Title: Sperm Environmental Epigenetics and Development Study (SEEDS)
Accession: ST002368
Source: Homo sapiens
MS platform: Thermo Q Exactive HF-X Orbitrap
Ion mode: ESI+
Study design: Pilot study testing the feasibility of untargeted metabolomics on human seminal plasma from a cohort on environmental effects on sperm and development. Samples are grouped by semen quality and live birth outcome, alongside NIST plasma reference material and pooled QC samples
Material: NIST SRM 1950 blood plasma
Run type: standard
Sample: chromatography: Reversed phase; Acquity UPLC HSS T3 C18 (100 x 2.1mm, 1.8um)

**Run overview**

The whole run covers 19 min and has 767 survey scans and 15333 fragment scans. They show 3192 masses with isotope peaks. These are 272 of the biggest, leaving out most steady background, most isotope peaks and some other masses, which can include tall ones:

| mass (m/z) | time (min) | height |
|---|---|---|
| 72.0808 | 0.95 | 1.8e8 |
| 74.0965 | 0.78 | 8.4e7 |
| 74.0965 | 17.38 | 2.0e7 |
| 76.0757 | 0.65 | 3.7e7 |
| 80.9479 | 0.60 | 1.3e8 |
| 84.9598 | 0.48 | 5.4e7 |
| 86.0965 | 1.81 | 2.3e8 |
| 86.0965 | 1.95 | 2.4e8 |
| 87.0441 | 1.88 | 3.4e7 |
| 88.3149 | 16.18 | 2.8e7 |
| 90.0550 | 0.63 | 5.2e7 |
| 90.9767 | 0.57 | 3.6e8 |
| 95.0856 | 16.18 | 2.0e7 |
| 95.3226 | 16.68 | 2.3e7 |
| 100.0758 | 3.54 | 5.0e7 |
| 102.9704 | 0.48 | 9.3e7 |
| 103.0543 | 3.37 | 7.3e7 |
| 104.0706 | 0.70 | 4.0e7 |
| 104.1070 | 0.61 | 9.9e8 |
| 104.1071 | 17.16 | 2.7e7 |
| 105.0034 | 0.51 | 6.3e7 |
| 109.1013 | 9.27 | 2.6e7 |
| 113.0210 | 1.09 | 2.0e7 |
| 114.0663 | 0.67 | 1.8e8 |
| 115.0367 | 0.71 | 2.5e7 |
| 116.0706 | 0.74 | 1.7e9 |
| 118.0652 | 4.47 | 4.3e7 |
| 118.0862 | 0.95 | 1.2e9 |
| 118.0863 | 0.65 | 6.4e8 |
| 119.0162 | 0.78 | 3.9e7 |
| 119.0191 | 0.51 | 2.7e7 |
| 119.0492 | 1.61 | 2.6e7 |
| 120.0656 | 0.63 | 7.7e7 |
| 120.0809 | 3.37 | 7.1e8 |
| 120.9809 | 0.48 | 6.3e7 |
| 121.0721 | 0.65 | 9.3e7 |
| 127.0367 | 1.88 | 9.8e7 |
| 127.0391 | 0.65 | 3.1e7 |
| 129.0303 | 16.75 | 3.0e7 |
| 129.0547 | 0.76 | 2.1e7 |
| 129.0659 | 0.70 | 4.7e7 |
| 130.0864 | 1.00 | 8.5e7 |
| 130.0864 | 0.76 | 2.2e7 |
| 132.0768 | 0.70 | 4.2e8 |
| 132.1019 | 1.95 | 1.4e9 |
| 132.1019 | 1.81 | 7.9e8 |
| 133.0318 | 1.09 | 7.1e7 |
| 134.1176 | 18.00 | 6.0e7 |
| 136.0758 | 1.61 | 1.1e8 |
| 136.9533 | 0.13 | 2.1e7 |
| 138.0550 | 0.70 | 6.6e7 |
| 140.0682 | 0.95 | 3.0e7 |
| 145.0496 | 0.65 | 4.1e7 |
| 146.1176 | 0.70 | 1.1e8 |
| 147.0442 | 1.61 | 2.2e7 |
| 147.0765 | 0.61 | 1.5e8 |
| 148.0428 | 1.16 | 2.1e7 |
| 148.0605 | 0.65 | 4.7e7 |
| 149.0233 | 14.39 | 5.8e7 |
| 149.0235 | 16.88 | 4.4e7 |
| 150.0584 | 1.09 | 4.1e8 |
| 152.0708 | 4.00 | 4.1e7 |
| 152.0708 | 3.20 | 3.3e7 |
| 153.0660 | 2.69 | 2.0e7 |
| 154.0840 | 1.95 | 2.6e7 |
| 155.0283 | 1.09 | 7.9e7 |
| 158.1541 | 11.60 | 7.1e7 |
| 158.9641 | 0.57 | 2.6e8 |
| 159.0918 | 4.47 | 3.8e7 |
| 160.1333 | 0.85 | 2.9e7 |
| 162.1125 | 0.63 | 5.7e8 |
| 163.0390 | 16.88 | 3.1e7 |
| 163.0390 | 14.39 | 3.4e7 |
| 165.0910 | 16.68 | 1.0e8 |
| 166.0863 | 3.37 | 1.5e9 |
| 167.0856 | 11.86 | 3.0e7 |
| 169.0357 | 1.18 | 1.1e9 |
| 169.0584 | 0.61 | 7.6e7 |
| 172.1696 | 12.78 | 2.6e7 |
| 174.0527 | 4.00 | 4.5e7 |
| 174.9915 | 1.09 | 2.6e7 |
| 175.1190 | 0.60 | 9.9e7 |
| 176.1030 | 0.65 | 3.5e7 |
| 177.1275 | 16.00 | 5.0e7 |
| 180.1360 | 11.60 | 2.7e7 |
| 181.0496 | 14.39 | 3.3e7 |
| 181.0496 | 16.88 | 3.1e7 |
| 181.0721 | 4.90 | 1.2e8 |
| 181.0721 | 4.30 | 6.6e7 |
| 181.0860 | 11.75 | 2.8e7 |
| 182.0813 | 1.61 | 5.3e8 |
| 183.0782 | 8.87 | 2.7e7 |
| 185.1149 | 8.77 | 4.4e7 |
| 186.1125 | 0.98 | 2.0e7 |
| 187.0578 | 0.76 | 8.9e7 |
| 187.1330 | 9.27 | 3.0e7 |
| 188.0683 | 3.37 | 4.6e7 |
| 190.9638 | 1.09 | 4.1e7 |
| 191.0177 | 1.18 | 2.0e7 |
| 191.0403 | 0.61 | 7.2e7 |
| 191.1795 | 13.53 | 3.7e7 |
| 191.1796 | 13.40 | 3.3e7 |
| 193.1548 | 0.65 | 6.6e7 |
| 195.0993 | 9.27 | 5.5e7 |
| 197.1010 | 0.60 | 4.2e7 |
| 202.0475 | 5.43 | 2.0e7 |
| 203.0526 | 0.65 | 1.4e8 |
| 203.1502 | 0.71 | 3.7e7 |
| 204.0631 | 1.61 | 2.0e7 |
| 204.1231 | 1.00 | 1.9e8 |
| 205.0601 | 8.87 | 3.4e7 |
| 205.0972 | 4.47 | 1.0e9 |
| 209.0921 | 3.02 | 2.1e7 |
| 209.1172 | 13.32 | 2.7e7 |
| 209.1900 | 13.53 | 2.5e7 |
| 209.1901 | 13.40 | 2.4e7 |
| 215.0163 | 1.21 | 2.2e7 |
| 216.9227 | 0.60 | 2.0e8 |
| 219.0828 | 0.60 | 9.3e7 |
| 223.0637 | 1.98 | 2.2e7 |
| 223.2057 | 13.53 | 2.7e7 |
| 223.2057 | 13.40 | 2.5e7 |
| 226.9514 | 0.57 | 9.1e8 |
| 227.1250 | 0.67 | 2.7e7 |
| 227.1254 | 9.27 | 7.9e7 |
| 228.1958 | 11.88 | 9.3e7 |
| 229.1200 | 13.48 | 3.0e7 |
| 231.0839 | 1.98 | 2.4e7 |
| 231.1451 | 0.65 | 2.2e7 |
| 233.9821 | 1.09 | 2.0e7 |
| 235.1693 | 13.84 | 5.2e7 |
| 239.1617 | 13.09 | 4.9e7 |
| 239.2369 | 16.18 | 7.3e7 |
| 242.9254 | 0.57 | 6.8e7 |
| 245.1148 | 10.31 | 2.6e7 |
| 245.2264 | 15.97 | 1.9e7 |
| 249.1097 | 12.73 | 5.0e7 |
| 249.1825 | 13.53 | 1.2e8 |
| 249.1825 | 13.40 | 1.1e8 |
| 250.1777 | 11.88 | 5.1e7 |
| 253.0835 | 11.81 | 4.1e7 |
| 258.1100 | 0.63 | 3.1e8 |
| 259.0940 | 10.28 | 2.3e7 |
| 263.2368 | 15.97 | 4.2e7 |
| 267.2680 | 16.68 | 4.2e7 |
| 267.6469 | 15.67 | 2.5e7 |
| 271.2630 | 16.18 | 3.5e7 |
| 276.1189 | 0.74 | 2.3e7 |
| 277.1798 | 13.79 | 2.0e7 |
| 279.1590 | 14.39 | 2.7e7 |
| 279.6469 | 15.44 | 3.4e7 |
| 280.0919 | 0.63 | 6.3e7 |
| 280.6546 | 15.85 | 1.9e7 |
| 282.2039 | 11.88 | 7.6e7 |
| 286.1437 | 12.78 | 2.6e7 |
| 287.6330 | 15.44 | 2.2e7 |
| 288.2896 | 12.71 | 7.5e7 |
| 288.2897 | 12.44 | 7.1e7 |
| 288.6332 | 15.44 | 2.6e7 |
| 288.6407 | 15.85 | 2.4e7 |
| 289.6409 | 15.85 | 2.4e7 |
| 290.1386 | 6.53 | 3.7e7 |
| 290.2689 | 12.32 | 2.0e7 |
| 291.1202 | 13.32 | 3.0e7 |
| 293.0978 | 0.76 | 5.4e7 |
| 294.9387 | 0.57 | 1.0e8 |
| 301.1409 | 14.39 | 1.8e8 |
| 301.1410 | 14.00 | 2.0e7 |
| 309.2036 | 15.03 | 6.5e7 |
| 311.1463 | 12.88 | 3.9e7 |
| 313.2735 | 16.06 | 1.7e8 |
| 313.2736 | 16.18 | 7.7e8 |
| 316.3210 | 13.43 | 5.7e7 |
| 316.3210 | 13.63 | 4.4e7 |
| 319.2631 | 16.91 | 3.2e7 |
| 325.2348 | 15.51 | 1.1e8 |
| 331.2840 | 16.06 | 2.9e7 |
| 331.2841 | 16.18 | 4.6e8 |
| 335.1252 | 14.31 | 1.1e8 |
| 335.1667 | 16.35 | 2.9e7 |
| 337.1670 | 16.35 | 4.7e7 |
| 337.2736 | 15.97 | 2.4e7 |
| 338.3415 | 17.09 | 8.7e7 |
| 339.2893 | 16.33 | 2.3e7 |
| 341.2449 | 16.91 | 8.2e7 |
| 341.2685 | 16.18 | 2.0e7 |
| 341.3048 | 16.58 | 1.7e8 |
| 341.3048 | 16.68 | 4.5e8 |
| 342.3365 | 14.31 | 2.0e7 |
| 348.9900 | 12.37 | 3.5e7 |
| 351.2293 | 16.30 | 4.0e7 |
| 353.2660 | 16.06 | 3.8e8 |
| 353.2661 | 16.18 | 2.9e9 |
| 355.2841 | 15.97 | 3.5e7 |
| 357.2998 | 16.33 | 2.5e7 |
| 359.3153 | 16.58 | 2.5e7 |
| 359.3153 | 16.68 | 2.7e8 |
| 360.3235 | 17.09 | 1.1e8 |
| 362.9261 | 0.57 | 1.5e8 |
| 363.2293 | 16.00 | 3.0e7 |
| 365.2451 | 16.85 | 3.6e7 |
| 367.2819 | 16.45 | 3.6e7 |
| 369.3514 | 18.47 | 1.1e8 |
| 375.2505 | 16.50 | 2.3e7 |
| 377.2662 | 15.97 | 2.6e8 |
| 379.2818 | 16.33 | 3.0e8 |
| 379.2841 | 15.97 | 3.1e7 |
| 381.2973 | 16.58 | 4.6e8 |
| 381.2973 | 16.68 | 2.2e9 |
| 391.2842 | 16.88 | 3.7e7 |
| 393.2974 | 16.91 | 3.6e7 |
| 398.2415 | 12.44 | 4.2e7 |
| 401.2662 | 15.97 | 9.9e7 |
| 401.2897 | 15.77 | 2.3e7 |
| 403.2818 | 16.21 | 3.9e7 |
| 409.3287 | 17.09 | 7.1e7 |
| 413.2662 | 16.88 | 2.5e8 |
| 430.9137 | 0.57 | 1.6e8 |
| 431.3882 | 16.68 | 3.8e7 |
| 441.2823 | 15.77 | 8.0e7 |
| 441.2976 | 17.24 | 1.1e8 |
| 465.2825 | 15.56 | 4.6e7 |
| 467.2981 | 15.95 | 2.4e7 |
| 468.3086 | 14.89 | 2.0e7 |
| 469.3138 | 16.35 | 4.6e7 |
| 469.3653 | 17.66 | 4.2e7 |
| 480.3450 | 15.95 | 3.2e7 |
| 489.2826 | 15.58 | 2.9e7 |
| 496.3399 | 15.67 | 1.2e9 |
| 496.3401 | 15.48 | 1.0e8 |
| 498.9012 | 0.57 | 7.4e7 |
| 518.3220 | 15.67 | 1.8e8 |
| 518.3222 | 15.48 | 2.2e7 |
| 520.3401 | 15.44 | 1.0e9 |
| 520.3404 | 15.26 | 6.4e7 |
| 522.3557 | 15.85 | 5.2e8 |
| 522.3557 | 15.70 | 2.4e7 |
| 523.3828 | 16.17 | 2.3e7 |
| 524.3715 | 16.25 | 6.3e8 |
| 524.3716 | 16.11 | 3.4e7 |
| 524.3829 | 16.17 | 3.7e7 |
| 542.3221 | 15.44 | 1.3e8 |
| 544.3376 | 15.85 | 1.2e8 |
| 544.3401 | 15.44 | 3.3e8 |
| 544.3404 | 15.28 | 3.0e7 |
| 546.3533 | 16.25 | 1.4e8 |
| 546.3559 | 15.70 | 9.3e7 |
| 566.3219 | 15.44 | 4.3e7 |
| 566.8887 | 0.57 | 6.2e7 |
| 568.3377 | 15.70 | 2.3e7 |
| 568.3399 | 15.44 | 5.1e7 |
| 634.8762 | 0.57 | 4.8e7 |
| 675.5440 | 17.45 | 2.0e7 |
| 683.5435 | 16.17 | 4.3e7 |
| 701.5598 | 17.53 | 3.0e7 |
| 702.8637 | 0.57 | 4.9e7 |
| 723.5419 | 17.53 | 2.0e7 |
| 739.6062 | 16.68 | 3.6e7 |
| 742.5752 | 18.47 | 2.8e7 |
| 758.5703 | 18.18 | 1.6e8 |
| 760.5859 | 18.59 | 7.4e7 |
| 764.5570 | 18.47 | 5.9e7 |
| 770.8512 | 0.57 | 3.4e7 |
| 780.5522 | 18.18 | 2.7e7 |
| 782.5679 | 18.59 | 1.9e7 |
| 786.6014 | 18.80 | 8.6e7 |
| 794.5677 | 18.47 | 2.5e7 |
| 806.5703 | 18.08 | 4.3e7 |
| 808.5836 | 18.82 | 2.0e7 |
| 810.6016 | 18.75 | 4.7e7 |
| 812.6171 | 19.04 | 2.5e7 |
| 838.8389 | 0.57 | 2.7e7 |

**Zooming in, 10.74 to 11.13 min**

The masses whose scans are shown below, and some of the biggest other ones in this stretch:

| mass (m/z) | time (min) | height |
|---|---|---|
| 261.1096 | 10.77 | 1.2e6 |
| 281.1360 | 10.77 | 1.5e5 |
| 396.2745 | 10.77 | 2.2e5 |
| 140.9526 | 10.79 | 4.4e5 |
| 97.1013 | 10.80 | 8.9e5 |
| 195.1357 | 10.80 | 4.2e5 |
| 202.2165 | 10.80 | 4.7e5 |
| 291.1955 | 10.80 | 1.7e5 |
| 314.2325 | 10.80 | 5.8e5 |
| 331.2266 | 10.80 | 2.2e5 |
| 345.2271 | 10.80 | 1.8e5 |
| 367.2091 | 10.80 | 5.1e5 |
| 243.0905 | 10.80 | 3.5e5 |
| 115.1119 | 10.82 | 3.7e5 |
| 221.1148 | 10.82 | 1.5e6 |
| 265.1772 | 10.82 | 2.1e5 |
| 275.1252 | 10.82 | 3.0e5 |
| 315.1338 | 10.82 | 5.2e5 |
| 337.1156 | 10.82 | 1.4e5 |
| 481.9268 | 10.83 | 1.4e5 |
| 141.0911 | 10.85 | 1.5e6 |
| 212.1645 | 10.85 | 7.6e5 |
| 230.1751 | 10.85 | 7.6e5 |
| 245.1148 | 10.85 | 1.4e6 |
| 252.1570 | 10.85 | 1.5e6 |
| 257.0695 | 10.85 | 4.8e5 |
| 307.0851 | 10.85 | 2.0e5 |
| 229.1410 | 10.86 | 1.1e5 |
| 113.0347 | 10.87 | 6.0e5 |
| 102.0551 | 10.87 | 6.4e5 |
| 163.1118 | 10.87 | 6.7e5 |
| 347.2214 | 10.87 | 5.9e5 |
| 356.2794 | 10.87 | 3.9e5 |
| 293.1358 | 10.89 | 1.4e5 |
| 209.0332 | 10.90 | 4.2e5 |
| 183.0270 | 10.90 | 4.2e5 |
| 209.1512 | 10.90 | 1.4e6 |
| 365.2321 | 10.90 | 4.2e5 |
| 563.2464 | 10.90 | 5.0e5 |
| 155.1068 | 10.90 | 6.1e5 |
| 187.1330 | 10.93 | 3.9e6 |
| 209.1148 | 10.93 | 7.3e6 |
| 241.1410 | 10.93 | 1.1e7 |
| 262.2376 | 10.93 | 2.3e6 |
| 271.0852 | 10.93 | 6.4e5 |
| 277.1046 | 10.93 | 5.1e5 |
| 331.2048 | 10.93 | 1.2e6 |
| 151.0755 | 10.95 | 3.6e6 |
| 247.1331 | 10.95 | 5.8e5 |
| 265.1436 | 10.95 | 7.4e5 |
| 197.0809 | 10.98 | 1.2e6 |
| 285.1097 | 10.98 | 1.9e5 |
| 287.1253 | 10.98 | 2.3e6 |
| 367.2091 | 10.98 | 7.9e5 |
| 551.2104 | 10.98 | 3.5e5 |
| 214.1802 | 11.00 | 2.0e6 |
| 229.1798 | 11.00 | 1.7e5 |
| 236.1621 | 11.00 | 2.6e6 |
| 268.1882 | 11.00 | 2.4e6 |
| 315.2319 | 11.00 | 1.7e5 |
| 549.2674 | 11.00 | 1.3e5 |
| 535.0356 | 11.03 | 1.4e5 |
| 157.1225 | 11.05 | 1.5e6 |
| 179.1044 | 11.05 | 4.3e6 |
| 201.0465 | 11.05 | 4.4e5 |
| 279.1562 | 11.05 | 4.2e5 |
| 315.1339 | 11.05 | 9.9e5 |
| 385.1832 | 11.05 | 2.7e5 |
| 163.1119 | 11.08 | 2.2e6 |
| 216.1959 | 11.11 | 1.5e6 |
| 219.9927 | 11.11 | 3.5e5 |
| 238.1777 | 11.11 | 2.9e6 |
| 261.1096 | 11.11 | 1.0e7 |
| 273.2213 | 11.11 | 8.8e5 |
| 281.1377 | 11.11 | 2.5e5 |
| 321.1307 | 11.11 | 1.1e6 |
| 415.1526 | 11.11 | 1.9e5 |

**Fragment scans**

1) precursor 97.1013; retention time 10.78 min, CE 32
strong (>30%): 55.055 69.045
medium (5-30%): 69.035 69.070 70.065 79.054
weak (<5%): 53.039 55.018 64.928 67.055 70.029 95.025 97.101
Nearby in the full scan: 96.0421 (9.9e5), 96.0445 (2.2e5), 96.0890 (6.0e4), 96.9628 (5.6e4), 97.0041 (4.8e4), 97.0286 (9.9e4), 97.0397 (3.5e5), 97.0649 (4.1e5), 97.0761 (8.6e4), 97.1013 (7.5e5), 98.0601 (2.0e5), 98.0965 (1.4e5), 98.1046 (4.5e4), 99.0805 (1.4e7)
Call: Peaks explained: 69.070 C5H9+, 67.055 C5H7+, 55.055 C4H7+, 53.039 C4H5+. Composition C7H13+; not identified further. Possibly formed in the source.

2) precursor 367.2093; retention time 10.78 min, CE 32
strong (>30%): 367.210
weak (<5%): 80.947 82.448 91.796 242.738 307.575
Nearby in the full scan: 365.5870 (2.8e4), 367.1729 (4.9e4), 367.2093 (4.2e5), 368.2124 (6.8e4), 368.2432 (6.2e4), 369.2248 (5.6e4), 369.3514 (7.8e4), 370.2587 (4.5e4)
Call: Best ion formula, uncertain: C18H32NaO6+. A better scan would help confirm this.

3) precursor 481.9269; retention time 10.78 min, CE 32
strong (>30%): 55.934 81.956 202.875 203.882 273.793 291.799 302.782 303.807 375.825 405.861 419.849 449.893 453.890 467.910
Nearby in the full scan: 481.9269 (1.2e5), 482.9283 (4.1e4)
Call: Likely inorganic or metal-containing ion.

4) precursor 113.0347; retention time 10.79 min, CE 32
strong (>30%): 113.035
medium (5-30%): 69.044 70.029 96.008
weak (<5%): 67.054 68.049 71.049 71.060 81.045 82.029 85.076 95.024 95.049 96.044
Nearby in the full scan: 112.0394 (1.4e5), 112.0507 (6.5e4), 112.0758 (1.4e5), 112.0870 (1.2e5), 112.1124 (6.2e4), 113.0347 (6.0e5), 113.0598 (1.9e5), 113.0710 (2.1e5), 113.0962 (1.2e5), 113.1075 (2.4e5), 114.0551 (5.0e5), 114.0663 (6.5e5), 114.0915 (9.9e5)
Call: Assigned product ions: 96.008 C4H2NO2+, 95.024 C4H3N2O+, 70.029 C3H4NO+, 69.044 C3H5N2+. C4H5N2O2+; most likely C4H4N2O2 as [M+H]+. No structure assigned.
Ranked candidates for C4H4N2O2 [M+H]+:
  0.47 Uracil, O=c1cc[nH]c(=O)[nH]1
  0.53 other

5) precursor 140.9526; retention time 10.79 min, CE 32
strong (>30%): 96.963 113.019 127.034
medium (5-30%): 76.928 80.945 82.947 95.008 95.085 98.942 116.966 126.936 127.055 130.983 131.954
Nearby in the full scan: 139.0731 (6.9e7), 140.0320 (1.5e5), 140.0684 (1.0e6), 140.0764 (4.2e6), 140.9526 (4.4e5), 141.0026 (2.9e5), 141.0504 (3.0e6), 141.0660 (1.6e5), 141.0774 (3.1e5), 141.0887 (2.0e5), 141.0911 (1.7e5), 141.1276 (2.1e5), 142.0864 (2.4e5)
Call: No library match. Formula: undetermined. Losses from the precursor: CO2 to 96.963. The spectrum may be mixed.

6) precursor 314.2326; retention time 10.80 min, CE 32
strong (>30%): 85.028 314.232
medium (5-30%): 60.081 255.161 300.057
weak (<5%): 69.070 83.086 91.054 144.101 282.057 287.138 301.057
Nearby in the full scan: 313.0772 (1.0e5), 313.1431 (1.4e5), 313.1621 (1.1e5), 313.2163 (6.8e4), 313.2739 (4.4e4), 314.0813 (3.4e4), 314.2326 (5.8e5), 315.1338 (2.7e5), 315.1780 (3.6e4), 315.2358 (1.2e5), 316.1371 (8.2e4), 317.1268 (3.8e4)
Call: Assigned product ions: 85.028 C4H5O2+, 60.081 C3H10N+. Level 3: CAR 10:1 | C17H31NO4 | [M+H]+.

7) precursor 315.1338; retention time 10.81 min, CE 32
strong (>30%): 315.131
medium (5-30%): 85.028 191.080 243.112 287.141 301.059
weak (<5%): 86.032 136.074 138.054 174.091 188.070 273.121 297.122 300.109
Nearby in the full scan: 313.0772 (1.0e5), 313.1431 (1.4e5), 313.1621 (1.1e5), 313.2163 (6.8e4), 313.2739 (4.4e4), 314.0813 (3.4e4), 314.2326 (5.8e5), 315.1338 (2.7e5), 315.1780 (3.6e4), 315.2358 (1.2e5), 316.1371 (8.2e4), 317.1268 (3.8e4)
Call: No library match. Formula: undetermined. Small ions: 85.028 C4H5O2+.

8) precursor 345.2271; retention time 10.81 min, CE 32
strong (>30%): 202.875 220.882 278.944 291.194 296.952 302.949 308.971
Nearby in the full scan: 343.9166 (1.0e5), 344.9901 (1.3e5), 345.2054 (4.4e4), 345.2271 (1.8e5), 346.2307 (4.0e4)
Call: Best ion formula, uncertain: C18H33O6+. This ion alone may not settle the call. Much of the strong signal is not assigned to this ion.

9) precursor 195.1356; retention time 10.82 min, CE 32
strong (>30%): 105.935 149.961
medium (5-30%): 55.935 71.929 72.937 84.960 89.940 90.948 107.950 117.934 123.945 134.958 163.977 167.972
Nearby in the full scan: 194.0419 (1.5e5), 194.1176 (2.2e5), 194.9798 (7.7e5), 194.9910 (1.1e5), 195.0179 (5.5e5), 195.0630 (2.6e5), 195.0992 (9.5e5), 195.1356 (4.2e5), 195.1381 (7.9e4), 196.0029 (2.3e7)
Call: Likely inorganic or metal-containing ion. The spectrum may be mixed.

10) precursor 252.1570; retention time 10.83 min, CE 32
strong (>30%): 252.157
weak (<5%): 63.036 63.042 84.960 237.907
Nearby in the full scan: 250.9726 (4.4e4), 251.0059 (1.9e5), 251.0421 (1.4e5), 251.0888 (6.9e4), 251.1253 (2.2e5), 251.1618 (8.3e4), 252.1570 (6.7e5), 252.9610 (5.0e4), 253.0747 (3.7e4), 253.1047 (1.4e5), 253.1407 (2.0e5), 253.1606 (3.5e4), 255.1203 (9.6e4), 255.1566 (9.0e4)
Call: Composition C12H23NNaO3+; not identified further. This ion alone may not settle the call.

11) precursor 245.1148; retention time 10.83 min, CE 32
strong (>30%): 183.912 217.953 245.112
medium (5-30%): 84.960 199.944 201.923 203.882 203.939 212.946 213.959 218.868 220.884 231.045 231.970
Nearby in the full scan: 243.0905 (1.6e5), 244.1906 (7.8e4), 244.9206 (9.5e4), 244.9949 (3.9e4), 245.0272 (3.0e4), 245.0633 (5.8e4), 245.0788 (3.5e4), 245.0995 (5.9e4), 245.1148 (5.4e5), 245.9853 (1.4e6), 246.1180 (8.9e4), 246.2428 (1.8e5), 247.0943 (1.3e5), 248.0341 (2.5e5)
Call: Likely inorganic or metal-containing ion.

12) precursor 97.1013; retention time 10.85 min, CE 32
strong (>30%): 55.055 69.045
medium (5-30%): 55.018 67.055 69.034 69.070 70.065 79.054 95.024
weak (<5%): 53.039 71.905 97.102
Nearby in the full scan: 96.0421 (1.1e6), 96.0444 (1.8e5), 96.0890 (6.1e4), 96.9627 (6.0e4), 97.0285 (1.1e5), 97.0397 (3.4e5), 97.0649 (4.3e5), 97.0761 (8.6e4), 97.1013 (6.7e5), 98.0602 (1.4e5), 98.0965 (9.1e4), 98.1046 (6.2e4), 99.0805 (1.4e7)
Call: Fragment formulas: 69.070 C5H9+, 55.055 C4H7+. Composition C7H13+; not identified further.

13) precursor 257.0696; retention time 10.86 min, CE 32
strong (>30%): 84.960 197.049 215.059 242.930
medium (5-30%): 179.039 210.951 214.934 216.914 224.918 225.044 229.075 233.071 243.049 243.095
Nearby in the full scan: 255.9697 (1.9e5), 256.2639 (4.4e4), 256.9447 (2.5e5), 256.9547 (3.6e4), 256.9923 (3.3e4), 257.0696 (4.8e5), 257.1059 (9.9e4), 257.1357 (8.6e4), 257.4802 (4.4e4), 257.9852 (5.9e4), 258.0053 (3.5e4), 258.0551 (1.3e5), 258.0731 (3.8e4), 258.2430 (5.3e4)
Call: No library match. Formula: undetermined. Losses from the precursor: C2H2O to 215.059, C2H4O2 to 197.049. The spectrum may be mixed.

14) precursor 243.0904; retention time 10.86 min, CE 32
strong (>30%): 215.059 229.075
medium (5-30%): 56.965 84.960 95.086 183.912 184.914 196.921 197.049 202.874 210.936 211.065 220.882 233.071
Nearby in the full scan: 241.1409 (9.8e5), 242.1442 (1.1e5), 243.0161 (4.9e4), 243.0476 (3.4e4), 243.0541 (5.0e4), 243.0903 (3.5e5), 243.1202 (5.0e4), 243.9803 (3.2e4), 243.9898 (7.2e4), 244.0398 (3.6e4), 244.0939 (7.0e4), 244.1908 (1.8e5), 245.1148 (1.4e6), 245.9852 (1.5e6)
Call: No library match. Formula: undetermined. Losses from the precursor: C2H4 to 215.059, CH4O to 211.065, C2H6O to 197.049. Small ions: 95.086 C7H11+.

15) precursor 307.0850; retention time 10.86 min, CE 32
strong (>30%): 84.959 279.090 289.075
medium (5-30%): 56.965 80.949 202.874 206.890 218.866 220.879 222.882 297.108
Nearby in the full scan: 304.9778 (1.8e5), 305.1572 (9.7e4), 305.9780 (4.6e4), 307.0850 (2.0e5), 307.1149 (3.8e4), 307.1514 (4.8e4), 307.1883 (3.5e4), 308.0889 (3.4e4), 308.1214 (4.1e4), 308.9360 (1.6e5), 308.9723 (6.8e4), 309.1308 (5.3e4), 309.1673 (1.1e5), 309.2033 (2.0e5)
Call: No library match. Formula: undetermined. Losses from the precursor: H2O to 289.075, CO to 279.090.

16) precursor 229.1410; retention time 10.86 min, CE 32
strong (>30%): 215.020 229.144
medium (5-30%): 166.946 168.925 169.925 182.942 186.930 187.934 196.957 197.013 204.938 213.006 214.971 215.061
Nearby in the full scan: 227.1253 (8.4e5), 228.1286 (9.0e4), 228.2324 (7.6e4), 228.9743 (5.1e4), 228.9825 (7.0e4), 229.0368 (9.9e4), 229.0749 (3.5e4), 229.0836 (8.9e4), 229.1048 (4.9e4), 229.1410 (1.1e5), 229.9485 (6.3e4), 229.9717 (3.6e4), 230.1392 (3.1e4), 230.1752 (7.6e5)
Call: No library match. Formula: undetermined. The spectrum may be mixed.

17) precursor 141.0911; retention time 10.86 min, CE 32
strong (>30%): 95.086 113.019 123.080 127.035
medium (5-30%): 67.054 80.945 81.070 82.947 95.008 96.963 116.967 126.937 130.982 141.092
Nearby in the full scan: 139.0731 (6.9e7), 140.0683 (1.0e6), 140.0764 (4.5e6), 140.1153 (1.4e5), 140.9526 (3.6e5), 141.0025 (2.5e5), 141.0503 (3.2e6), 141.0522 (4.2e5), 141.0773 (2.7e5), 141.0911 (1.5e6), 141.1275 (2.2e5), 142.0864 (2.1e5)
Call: Peaks explained: 123.080 C8H11O+, 95.086 C7H11+, 67.054 C5H7+. Best ion formula, uncertain: C8H13O2+. Much of the strong signal is not assigned to this ion. The spectrum may be mixed.

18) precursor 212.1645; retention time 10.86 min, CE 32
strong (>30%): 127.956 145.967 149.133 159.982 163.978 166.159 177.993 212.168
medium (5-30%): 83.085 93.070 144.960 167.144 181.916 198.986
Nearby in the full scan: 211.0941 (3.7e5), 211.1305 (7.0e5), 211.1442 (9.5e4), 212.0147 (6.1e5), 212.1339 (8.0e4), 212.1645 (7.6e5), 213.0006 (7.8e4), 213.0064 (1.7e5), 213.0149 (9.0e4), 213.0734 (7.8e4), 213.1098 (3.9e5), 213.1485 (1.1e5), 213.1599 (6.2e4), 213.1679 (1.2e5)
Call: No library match. Formula: undetermined. Losses from the precursor: CH3NO to 167.144, CH2O2 to 166.159. Small ions: 167.144 C11H19O+, 166.159 C11H20N+, 149.133 C11H17+, 93.070 C7H9+, 83.085 C6H11+.

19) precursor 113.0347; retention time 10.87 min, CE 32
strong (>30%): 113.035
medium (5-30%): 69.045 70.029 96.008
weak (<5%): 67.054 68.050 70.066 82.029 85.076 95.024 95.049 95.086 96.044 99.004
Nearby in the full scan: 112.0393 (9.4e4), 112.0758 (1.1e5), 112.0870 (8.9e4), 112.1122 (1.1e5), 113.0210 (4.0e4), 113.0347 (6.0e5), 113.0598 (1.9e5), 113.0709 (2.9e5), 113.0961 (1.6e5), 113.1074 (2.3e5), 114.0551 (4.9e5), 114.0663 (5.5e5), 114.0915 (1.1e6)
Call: Assigned product ions: 96.008 C4H2NO2+, 95.024 C4H3N2O+, 70.029 C3H4NO+, 69.045 C3H5N2+. C4H5N2O2+; most likely C4H4N2O2 as [M+H]+. No structure assigned.
Ranked candidates for C4H4N2O2 [M+H]+:
  0.48 Uracil, O=c1cc[nH]c(=O)[nH]1
  0.52 other

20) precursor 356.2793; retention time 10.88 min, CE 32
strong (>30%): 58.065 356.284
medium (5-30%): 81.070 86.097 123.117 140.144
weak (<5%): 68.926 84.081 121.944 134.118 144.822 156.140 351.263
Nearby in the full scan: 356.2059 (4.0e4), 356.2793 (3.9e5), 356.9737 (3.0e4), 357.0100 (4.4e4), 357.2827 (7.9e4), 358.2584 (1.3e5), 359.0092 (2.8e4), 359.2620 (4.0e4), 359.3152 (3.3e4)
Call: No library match. Tentative formulas, best first: C20H38NO4+, score 0.85. Under C20H38NO4+: assigned ions: 140.144 C9H18N+, 123.117 C9H15+, 58.065 C3H8N+.

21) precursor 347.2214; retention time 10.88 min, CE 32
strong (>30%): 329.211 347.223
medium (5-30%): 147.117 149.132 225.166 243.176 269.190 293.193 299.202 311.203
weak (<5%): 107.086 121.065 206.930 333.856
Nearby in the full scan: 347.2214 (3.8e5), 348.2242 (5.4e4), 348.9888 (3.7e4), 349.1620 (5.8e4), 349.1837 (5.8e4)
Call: Composition C21H31O4+; not identified further. A better scan would help confirm this.

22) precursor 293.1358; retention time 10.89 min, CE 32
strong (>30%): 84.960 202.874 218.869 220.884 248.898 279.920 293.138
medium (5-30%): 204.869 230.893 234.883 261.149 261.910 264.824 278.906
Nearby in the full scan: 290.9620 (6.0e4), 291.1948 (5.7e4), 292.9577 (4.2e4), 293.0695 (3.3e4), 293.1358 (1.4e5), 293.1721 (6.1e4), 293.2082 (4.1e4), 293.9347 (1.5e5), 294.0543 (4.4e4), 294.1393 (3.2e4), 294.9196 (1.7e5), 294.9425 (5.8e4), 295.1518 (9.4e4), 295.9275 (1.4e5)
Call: Likely inorganic or metal-containing ion. The spectrum may be mixed.

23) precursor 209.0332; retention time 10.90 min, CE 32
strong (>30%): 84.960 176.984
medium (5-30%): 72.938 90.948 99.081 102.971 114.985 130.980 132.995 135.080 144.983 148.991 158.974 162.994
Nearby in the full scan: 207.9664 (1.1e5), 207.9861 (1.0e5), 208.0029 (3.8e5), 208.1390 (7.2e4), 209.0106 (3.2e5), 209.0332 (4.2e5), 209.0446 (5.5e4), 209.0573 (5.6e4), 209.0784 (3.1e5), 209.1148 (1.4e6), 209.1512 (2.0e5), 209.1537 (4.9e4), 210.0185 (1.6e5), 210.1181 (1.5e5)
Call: Likely inorganic or metal-containing ion. The spectrum may be mixed.

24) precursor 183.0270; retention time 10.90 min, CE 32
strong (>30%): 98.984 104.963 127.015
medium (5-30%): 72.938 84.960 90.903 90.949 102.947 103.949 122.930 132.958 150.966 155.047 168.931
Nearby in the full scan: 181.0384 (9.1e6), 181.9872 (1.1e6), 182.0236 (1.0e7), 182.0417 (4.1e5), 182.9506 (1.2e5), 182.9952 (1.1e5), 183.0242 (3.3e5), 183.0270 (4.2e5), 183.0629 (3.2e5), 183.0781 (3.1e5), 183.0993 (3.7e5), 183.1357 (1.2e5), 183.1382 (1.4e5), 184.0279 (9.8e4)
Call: Likely inorganic or metal-containing ion. The spectrum may be mixed.

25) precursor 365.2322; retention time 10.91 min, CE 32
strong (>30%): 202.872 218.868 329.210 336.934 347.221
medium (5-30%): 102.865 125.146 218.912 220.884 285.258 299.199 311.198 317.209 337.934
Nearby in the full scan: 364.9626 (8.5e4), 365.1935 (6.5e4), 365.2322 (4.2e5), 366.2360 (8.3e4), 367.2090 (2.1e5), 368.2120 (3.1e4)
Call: Composition C21H33O5+; not identified further. A better scan would help confirm this.

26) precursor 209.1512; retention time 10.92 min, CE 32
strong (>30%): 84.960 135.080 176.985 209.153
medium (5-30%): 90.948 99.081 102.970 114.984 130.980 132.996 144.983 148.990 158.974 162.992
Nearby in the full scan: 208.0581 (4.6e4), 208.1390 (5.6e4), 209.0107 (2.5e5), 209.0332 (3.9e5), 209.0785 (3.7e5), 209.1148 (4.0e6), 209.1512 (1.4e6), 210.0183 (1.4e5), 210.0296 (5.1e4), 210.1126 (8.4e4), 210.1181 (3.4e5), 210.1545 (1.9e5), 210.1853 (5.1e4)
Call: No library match. Formula: undetermined. Small ions: 135.080 C9H11O+, 99.081 C6H11O+. The spectrum may be mixed.

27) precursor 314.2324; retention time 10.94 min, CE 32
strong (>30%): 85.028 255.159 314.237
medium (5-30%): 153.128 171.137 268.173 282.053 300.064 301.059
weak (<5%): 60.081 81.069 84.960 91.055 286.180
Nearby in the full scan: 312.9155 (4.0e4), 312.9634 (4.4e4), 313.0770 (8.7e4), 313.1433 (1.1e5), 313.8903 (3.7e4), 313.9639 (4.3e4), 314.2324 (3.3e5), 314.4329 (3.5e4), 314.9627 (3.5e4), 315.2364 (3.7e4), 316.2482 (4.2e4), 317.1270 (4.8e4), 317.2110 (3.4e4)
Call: Assigned product ions: 255.159 C14H23O4+, 171.137 C10H19O2+, 153.128 C10H17O+, 85.028 C4H5O2+. [M+H]+ of CAR 10:1, C17H31NO4 (rule-based lipid annotation).

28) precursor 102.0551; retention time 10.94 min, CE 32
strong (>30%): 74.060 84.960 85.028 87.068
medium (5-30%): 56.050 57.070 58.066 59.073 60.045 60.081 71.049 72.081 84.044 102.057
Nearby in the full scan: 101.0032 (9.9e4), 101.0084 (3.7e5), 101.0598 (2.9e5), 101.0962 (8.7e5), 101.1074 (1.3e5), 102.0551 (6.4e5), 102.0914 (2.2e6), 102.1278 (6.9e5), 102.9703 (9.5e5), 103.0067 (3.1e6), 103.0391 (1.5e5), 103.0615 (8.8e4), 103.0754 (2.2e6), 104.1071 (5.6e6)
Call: Fragment formulas: 85.028 C4H5O2+, 74.060 C3H8NO+, 58.066 C3H8N+, 56.050 C3H6N+. C4H8NO2+; most likely C4H7NO2 as [M+H]+. No structure assigned. The spectrum may be mixed.

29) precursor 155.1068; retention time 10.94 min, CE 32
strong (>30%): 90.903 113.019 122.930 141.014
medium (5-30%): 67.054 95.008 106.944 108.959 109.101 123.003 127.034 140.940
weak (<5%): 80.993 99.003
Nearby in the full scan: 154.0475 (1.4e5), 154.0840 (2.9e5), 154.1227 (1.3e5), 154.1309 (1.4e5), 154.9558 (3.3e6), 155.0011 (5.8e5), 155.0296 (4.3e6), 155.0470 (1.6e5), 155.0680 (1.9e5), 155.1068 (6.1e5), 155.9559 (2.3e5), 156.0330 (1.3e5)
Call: Composition C9H15O2+; not identified further. Possibly formed in the source. Much of the strong signal is not assigned to this ion. The spectrum may be mixed.

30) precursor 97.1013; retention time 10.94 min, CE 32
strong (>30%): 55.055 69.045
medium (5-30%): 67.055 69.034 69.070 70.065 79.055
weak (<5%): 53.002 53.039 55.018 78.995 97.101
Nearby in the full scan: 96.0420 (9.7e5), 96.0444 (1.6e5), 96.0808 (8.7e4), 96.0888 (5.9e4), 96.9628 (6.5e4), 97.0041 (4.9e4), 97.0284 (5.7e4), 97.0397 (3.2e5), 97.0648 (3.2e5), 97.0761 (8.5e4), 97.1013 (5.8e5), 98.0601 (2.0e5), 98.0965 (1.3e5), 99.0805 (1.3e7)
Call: Assigned product ions: 69.070 C5H9+, 67.055 C5H7+, 55.055 C4H7+. Composition C7H13+; not identified further.

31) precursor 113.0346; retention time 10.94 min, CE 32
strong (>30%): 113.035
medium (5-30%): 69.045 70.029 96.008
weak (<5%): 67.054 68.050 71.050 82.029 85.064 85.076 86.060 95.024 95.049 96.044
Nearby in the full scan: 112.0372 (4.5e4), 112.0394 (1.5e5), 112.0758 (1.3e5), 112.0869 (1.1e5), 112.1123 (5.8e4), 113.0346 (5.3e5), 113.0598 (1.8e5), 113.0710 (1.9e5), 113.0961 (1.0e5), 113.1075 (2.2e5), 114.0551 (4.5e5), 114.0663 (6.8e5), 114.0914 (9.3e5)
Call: Fragments: 96.008 C4H2NO2+, 95.024 C4H3N2O+, 70.029 C3H4NO+, 69.045 C3H5N2+. C4H5N2O2+; most likely C4H4N2O2 as [M+H]+. No structure assigned.
Ranked candidates for C4H4N2O2 [M+H]+:
  0.48 Uracil, O=c1cc[nH]c(=O)[nH]1
  0.52 other

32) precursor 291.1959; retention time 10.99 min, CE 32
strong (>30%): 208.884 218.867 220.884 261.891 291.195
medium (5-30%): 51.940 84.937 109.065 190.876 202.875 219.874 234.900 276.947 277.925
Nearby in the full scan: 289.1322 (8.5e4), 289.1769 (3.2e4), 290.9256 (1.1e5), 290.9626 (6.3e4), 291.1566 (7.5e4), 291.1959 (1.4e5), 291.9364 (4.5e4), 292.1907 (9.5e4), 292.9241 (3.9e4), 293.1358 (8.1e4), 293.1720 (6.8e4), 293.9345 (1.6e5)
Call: Likely inorganic or metal-containing ion. The spectrum may be mixed.

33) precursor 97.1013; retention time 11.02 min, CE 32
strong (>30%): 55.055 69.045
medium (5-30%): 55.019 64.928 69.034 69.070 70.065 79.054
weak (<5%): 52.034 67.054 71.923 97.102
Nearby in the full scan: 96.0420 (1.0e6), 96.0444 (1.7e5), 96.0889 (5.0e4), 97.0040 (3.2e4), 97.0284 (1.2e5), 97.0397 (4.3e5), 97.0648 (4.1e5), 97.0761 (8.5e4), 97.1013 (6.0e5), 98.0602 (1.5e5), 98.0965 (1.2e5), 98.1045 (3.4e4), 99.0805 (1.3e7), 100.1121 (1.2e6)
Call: Fragments: 69.070 C5H9+, 55.055 C4H7+. Composition C7H13+; not identified further.

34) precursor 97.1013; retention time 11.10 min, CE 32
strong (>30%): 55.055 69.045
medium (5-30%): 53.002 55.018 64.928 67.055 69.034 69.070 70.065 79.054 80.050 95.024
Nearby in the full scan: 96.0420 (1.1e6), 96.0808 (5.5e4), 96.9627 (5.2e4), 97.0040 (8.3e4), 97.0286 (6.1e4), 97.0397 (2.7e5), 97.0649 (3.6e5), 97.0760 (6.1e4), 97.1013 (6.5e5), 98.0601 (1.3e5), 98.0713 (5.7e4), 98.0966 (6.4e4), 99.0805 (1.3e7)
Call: Assigned ions: 69.070 C5H9+, 55.055 C4H7+. Composition C7H13+; not identified further.

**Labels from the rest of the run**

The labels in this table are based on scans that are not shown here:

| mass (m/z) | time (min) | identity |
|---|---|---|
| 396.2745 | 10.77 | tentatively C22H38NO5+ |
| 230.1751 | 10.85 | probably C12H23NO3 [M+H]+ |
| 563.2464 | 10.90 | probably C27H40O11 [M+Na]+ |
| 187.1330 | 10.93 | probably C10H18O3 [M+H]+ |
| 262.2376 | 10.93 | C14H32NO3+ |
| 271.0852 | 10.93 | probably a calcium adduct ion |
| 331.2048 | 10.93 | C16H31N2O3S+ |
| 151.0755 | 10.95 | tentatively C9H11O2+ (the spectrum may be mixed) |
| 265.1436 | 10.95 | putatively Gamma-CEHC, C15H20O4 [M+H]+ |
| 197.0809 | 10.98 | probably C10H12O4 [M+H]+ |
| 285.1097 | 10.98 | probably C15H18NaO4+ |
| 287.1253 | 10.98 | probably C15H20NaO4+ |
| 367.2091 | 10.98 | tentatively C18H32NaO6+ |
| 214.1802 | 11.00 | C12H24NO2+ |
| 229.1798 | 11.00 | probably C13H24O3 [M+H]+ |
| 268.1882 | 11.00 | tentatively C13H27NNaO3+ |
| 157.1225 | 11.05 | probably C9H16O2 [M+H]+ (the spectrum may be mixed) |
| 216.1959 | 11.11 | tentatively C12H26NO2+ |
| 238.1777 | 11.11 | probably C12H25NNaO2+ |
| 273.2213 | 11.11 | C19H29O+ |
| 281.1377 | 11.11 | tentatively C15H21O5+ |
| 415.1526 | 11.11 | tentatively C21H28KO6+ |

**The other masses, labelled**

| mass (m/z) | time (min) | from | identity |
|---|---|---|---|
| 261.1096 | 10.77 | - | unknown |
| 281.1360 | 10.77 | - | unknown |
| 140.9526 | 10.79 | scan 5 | unknown |
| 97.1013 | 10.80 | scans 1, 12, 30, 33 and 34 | C7H13+ |
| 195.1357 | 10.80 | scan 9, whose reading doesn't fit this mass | unknown |
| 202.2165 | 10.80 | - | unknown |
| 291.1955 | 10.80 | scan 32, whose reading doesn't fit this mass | unknown |
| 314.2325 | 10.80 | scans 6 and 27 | CAR 10:1, C17H31NO4 [M+H]+ |
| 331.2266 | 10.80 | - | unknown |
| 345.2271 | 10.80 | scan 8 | tentatively C18H33O6+ (the spectrum may be mixed) |
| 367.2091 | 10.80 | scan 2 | tentatively C18H32NaO6+ |
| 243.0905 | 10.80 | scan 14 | unknown |
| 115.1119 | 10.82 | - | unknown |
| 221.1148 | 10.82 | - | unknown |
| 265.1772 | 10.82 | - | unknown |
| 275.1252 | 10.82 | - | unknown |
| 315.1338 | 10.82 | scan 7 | unknown |
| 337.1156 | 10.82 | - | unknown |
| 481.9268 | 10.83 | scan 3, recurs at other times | probably an inorganic or metal-containing ion (perhaps background, or a peak's tail) |
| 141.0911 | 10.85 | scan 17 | tentatively C8H13O2+ (the spectrum may be mixed) |
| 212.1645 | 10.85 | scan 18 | unknown |
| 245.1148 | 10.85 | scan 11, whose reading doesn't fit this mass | unknown |
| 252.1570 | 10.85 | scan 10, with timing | probably [M+Na]+ of the molecule that gives 230.1751 (C12H23NO3) |
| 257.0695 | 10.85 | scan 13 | unknown |
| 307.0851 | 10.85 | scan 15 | unknown |
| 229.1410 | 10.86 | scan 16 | unknown |
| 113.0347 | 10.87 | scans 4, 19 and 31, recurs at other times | probably C4H4N2O2 [M+H]+ (perhaps background, or a peak's tail) |
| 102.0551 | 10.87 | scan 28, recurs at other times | probably C4H7NO2 [M+H]+ (the spectrum may be mixed) (perhaps background, or a peak's tail) |
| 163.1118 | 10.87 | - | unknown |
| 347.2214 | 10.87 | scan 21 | probably C21H31O4+ |
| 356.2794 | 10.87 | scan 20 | unknown |
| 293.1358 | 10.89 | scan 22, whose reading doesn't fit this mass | unknown |
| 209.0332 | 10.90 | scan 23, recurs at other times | probably an inorganic or metal-containing ion (perhaps background, or a peak's tail) |
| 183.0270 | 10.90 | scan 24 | probably an inorganic or metal-containing ion |
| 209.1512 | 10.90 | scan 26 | unknown |
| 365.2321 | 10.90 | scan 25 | probably C21H33O5+ |
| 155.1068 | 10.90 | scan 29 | probably C9H15O2+ (the spectrum may be mixed) |
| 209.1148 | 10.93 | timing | probably [M+Na]+ of the molecule that gives 187.1330 (C10H18O3) |
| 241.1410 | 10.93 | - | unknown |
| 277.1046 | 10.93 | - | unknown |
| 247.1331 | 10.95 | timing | probably [M+H-H2O]+ of the molecule that gives 265.1436 (putatively Gamma-CEHC) |
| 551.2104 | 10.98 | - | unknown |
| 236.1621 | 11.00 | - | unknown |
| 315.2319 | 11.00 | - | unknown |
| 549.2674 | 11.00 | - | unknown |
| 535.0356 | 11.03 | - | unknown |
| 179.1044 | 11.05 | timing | probably [M+Na]+ of the molecule that gives 157.1225 (C9H16O2) |
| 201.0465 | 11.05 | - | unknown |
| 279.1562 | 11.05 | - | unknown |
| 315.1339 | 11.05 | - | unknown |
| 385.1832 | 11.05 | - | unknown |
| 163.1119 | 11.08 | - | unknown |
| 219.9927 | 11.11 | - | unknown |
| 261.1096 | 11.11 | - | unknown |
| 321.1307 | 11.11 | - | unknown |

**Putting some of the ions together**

- At 10.85 min, 2 masses probably come from one molecule, C12H23NO3: 230.1751 [M+H]+ and 252.1570 [M+Na]+.
- At 10.93 min, 2 masses probably come from one molecule, C10H18O3: 187.1330 [M+H]+ and 209.1148 [M+Na]+.
- At 10.95 min, 2 masses probably come from one molecule, putatively Gamma-CEHC (C15H20O4): 265.1436 [M+H]+ and 247.1331 [M+H-H2O]+.
- At 11.05 min, 2 masses probably come from one molecule, C9H16O2: 157.1225 [M+H]+ and 179.1044 [M+Na]+.